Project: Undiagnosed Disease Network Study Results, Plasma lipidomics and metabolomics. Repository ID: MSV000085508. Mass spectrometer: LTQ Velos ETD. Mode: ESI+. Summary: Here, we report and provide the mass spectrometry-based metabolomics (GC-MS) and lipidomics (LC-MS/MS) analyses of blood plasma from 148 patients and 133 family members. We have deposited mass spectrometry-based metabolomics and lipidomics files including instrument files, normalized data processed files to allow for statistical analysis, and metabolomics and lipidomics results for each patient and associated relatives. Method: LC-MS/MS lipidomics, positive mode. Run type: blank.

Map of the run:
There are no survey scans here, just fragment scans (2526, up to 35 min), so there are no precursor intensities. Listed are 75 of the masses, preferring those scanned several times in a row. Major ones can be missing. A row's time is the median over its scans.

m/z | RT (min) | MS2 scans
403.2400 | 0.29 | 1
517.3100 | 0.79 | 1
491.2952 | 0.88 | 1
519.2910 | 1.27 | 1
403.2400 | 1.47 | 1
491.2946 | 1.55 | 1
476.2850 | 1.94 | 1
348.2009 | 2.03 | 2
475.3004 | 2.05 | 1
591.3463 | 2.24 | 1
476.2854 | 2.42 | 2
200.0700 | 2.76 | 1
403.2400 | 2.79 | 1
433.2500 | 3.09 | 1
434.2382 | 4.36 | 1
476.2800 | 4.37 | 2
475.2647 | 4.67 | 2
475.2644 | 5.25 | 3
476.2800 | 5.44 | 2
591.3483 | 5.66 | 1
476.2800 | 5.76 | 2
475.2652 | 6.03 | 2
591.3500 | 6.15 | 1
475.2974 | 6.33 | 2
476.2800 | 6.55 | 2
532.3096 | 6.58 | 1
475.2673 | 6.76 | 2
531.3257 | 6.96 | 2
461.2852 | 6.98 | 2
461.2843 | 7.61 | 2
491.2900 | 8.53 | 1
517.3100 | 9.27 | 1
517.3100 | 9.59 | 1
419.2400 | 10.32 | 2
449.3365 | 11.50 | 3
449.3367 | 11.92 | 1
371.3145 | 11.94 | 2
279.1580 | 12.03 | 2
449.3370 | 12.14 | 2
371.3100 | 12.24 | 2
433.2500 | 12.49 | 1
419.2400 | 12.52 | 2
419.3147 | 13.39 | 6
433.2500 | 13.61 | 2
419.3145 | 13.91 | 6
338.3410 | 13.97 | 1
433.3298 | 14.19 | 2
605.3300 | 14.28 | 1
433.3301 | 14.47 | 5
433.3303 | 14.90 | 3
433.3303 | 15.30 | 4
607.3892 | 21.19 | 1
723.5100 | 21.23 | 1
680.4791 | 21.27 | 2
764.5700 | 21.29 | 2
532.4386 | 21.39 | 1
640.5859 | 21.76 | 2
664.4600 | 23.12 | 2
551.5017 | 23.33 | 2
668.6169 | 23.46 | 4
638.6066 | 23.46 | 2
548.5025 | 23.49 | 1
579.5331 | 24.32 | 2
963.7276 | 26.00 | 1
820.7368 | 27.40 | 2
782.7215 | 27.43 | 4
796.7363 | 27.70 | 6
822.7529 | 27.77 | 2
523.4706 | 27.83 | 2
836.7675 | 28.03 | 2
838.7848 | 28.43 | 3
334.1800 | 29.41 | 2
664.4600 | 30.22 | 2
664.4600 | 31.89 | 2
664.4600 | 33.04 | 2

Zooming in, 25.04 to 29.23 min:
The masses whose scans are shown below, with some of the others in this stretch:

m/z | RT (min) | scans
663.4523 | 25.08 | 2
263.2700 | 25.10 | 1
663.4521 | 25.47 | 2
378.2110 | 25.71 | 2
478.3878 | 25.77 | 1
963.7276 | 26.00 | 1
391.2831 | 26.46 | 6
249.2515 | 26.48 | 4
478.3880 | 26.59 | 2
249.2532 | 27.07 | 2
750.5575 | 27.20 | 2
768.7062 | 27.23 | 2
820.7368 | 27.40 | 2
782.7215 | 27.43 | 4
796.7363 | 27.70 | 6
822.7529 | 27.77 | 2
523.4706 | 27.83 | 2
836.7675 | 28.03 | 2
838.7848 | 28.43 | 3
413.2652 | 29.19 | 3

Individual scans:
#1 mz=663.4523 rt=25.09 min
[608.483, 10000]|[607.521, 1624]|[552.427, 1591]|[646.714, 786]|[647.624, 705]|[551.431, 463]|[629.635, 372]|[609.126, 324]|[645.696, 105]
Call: Ion formula probably C42H64O4P+. A better scan would help confirm this.

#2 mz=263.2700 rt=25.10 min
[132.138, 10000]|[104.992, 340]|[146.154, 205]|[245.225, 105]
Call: Ion formula probably C14H35N2O2+. Estimated probability 0.74.
Peak formulas, by exact mass: m/z 132.138 C7H18NO+

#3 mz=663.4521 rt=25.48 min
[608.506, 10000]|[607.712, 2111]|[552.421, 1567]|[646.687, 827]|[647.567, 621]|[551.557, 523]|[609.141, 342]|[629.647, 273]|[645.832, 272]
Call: Ion formula probably C42H64O4P+. A better scan would help confirm this. Some main peaks are unassigned, so the spectrum may be mixed.

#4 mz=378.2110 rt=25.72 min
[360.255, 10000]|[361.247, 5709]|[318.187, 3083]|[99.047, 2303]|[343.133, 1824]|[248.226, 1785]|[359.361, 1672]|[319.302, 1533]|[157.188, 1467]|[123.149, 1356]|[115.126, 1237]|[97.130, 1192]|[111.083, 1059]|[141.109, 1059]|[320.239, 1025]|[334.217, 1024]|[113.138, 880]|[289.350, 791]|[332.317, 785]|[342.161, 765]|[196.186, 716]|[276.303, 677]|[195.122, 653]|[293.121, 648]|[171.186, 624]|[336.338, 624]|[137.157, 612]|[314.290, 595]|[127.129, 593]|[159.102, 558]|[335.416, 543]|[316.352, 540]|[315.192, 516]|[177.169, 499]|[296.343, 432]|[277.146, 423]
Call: Ion formula probably C17H32NO8+. A better scan would help confirm this. Some main peaks are unassigned, so the spectrum may be mixed.

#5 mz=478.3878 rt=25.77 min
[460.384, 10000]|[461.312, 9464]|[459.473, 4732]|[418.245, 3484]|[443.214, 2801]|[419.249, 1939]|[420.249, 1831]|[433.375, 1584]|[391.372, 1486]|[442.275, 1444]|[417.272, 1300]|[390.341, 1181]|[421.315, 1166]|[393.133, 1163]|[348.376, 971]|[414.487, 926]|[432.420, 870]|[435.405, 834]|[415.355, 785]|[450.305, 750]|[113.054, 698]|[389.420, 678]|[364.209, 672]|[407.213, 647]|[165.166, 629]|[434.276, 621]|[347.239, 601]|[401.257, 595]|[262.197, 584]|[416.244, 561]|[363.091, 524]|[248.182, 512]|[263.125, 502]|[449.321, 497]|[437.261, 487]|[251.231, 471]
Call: Ion formula probably C29H52NO4+. A better scan would help confirm this.

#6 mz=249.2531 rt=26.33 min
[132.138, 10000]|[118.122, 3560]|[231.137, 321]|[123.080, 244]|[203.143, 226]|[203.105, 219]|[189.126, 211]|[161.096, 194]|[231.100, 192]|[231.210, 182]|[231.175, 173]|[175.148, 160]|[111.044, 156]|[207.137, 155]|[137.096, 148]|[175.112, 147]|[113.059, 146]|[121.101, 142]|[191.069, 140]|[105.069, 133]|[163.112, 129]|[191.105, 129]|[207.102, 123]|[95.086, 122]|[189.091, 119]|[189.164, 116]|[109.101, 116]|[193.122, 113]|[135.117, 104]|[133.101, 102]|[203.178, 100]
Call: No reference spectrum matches. Formula: undetermined. By mass alone: 132.138 C7H18NO+, 118.122 C6H16NO+.

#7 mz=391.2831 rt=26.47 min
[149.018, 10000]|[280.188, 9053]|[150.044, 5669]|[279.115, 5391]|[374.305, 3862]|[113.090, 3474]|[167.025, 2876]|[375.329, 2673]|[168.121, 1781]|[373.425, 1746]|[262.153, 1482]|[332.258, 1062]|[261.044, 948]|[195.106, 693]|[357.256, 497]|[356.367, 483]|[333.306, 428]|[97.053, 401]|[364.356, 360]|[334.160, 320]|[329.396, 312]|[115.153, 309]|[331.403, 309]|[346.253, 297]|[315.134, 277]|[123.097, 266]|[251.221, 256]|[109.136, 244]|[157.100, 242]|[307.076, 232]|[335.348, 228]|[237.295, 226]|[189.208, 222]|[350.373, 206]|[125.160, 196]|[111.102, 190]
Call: Ion formula probably C24H39O4+. Some main peaks are unassigned, so the spectrum may be mixed.

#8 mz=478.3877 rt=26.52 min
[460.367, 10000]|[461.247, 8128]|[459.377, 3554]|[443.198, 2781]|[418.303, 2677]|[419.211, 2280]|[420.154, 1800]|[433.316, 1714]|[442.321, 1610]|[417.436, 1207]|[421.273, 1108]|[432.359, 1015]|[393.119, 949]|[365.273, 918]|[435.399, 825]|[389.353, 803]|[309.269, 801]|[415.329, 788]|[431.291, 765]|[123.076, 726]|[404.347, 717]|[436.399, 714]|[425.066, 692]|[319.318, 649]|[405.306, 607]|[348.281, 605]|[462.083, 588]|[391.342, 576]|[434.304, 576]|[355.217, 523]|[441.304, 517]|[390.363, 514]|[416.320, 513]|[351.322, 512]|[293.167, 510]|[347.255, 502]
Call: Ion formula probably C29H52NO4+. A better scan would help confirm this.

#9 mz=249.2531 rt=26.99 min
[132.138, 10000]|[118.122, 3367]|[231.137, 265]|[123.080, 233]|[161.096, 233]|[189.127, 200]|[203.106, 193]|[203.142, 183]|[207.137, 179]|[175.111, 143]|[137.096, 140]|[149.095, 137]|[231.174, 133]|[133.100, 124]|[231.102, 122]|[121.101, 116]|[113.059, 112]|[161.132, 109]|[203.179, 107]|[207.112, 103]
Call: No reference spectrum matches. Formula: undetermined. By mass alone: 132.138 C7H18NO+, 118.122 C6H16NO+.

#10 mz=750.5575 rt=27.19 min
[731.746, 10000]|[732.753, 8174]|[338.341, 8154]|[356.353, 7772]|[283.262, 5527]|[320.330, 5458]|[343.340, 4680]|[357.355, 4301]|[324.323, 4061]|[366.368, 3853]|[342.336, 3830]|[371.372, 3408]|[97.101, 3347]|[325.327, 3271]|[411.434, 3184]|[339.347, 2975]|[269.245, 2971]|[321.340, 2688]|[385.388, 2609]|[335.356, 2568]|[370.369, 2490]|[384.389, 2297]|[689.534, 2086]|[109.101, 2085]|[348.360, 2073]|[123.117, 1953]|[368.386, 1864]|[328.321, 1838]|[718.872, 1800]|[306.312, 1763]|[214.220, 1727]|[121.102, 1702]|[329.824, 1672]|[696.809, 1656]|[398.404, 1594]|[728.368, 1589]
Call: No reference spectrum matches. Formula: undetermined. By mass alone: 123.117 C9H15+, 121.102 C9H13+, 109.101 C8H13+, 97.101 C7H13+.

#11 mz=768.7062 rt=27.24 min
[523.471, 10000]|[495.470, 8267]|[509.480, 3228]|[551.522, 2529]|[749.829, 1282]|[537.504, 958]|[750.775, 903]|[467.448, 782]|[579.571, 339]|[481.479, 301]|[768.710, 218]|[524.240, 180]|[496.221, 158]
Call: Composition C47H94NO6+; not identified further. Estimated probability 1.00.
Peak formulas, by exact mass: m/z 467.448 C30H59O3+; m/z 523.471 C33H63O4+; m/z 768.710 C47H94NO6+ (precursor)

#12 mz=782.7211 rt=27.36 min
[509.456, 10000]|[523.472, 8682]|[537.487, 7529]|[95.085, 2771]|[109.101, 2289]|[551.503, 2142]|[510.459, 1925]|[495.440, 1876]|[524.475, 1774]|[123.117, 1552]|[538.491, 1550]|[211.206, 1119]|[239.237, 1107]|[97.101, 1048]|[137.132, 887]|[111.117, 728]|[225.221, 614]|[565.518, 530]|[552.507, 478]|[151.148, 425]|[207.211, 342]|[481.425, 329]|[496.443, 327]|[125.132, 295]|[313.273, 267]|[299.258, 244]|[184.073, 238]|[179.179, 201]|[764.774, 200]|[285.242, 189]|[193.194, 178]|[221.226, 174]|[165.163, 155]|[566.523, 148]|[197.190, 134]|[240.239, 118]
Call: Level 3: TG 45:0 | C48H92O6 | [M+NH4]+.
Peak formulas, by exact mass: m/z 95.085 C7H11+; m/z 97.101 C7H13+; m/z 109.101 C8H13+; m/z 111.117 C8H15+; m/z 123.117 C9H15+; m/z 137.132 C10H17+; m/z 151.148 C11H19+; m/z 211.206 C14H27O+; m/z 225.221 C15H29O+; m/z 239.237 C16H31O+; m/z 495.440 C31H59O4+; m/z 509.456 C32H61O4+; m/z 523.472 C33H63O4+; m/z 537.487 C34H65O4+; m/z 551.503 C35H67O4+; m/z 565.518 C36H69O4+

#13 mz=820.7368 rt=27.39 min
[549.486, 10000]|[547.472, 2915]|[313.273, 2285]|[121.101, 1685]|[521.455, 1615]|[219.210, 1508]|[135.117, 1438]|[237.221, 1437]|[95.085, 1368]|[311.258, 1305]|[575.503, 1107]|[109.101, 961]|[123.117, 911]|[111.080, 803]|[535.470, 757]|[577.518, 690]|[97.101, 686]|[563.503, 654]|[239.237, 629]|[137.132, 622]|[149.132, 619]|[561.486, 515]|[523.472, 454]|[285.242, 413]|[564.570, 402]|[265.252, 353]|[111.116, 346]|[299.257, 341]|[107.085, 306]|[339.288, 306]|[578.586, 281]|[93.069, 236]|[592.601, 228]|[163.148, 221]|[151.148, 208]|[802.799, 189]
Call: Level 3: TG 48:2 | C51H94O6 | [M+NH4]+.
Peak formulas, by exact mass: m/z 95.085 C7H11+; m/z 97.101 C7H13+; m/z 109.101 C8H13+; m/z 111.080 C7H11O+; m/z 121.101 C9H13+; m/z 123.117 C9H15+; m/z 135.117 C10H15+; m/z 137.132 C10H17+; m/z 149.132 C11H17+; m/z 219.210 C16H27+; m/z 237.221 C16H29O+; m/z 239.237 C16H31O+; m/z 285.242 C17H33O3+; m/z 311.258 C19H35O3+; m/z 313.273 C19H37O3+; m/z 521.455 C33H61O4+; m/z 523.472 C33H63O4+; m/z 535.470 C34H63O4+; m/z 547.472 C35H63O4+; m/z 549.486 C35H65O4+; m/z 561.486 C36H65O4+; m/z 563.503 C36H67O4+; m/z 564.570 C37H74NO2+; m/z 575.503 C37H67O4+; m/z 577.518 C37H69O4+

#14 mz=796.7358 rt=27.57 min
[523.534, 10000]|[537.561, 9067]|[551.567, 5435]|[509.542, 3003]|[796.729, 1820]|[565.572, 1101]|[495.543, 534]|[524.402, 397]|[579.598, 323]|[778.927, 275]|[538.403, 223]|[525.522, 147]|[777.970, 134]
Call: Composition C49H98NO6+; not identified further. Estimated probability 0.92.
Peak formulas, by exact mass: m/z 537.561 C36H73O2+; m/z 796.729 C49H98NO6+ (precursor)

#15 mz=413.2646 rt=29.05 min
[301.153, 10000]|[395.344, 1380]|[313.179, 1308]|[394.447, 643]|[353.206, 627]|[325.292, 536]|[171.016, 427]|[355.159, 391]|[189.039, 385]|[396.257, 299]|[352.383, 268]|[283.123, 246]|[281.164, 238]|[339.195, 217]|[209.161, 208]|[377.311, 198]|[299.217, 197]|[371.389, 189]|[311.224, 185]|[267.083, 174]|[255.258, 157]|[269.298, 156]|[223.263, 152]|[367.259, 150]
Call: Ion formula probably C24H38NaO4+. A better scan would help confirm this.

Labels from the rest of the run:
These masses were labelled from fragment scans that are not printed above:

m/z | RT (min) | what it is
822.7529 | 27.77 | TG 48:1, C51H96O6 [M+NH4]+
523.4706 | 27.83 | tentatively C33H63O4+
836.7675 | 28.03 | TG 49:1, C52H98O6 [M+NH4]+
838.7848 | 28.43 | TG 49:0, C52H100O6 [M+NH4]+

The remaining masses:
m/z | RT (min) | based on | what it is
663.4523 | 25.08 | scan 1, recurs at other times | tentatively C42H64O4P+ (perhaps background, or a peak's tail)
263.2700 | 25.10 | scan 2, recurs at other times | tentatively C14H35N2O2+ (perhaps background, or a peak's tail)
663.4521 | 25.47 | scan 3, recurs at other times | tentatively C42H64O4P+ (the spectrum may be mixed) (perhaps background, or a peak's tail)
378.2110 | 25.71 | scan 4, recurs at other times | tentatively C17H32NO8+ (the spectrum may be mixed) (perhaps background, or a peak's tail)
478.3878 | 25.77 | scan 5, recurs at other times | tentatively C29H52NO4+ (perhaps background, or a peak's tail)
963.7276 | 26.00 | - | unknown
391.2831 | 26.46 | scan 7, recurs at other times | tentatively C24H39O4+ (the spectrum may be mixed) (perhaps background, or a peak's tail)
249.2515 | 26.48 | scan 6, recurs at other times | unknown (perhaps background, or a peak's tail)
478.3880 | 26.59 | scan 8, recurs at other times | tentatively C29H52NO4+ (perhaps background, or a peak's tail)
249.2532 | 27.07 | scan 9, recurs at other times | unknown (perhaps background, or a peak's tail)
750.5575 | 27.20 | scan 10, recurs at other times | unknown (perhaps background, or a peak's tail)
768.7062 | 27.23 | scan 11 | C47H94NO6+
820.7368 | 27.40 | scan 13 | TG 48:2, C51H94O6 [M+NH4]+
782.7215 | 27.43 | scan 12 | TG 45:0, C48H92O6 [M+NH4]+
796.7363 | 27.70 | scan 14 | C49H98NO6+
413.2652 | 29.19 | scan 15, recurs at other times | tentatively C24H38NaO4+ (perhaps background, or a peak's tail)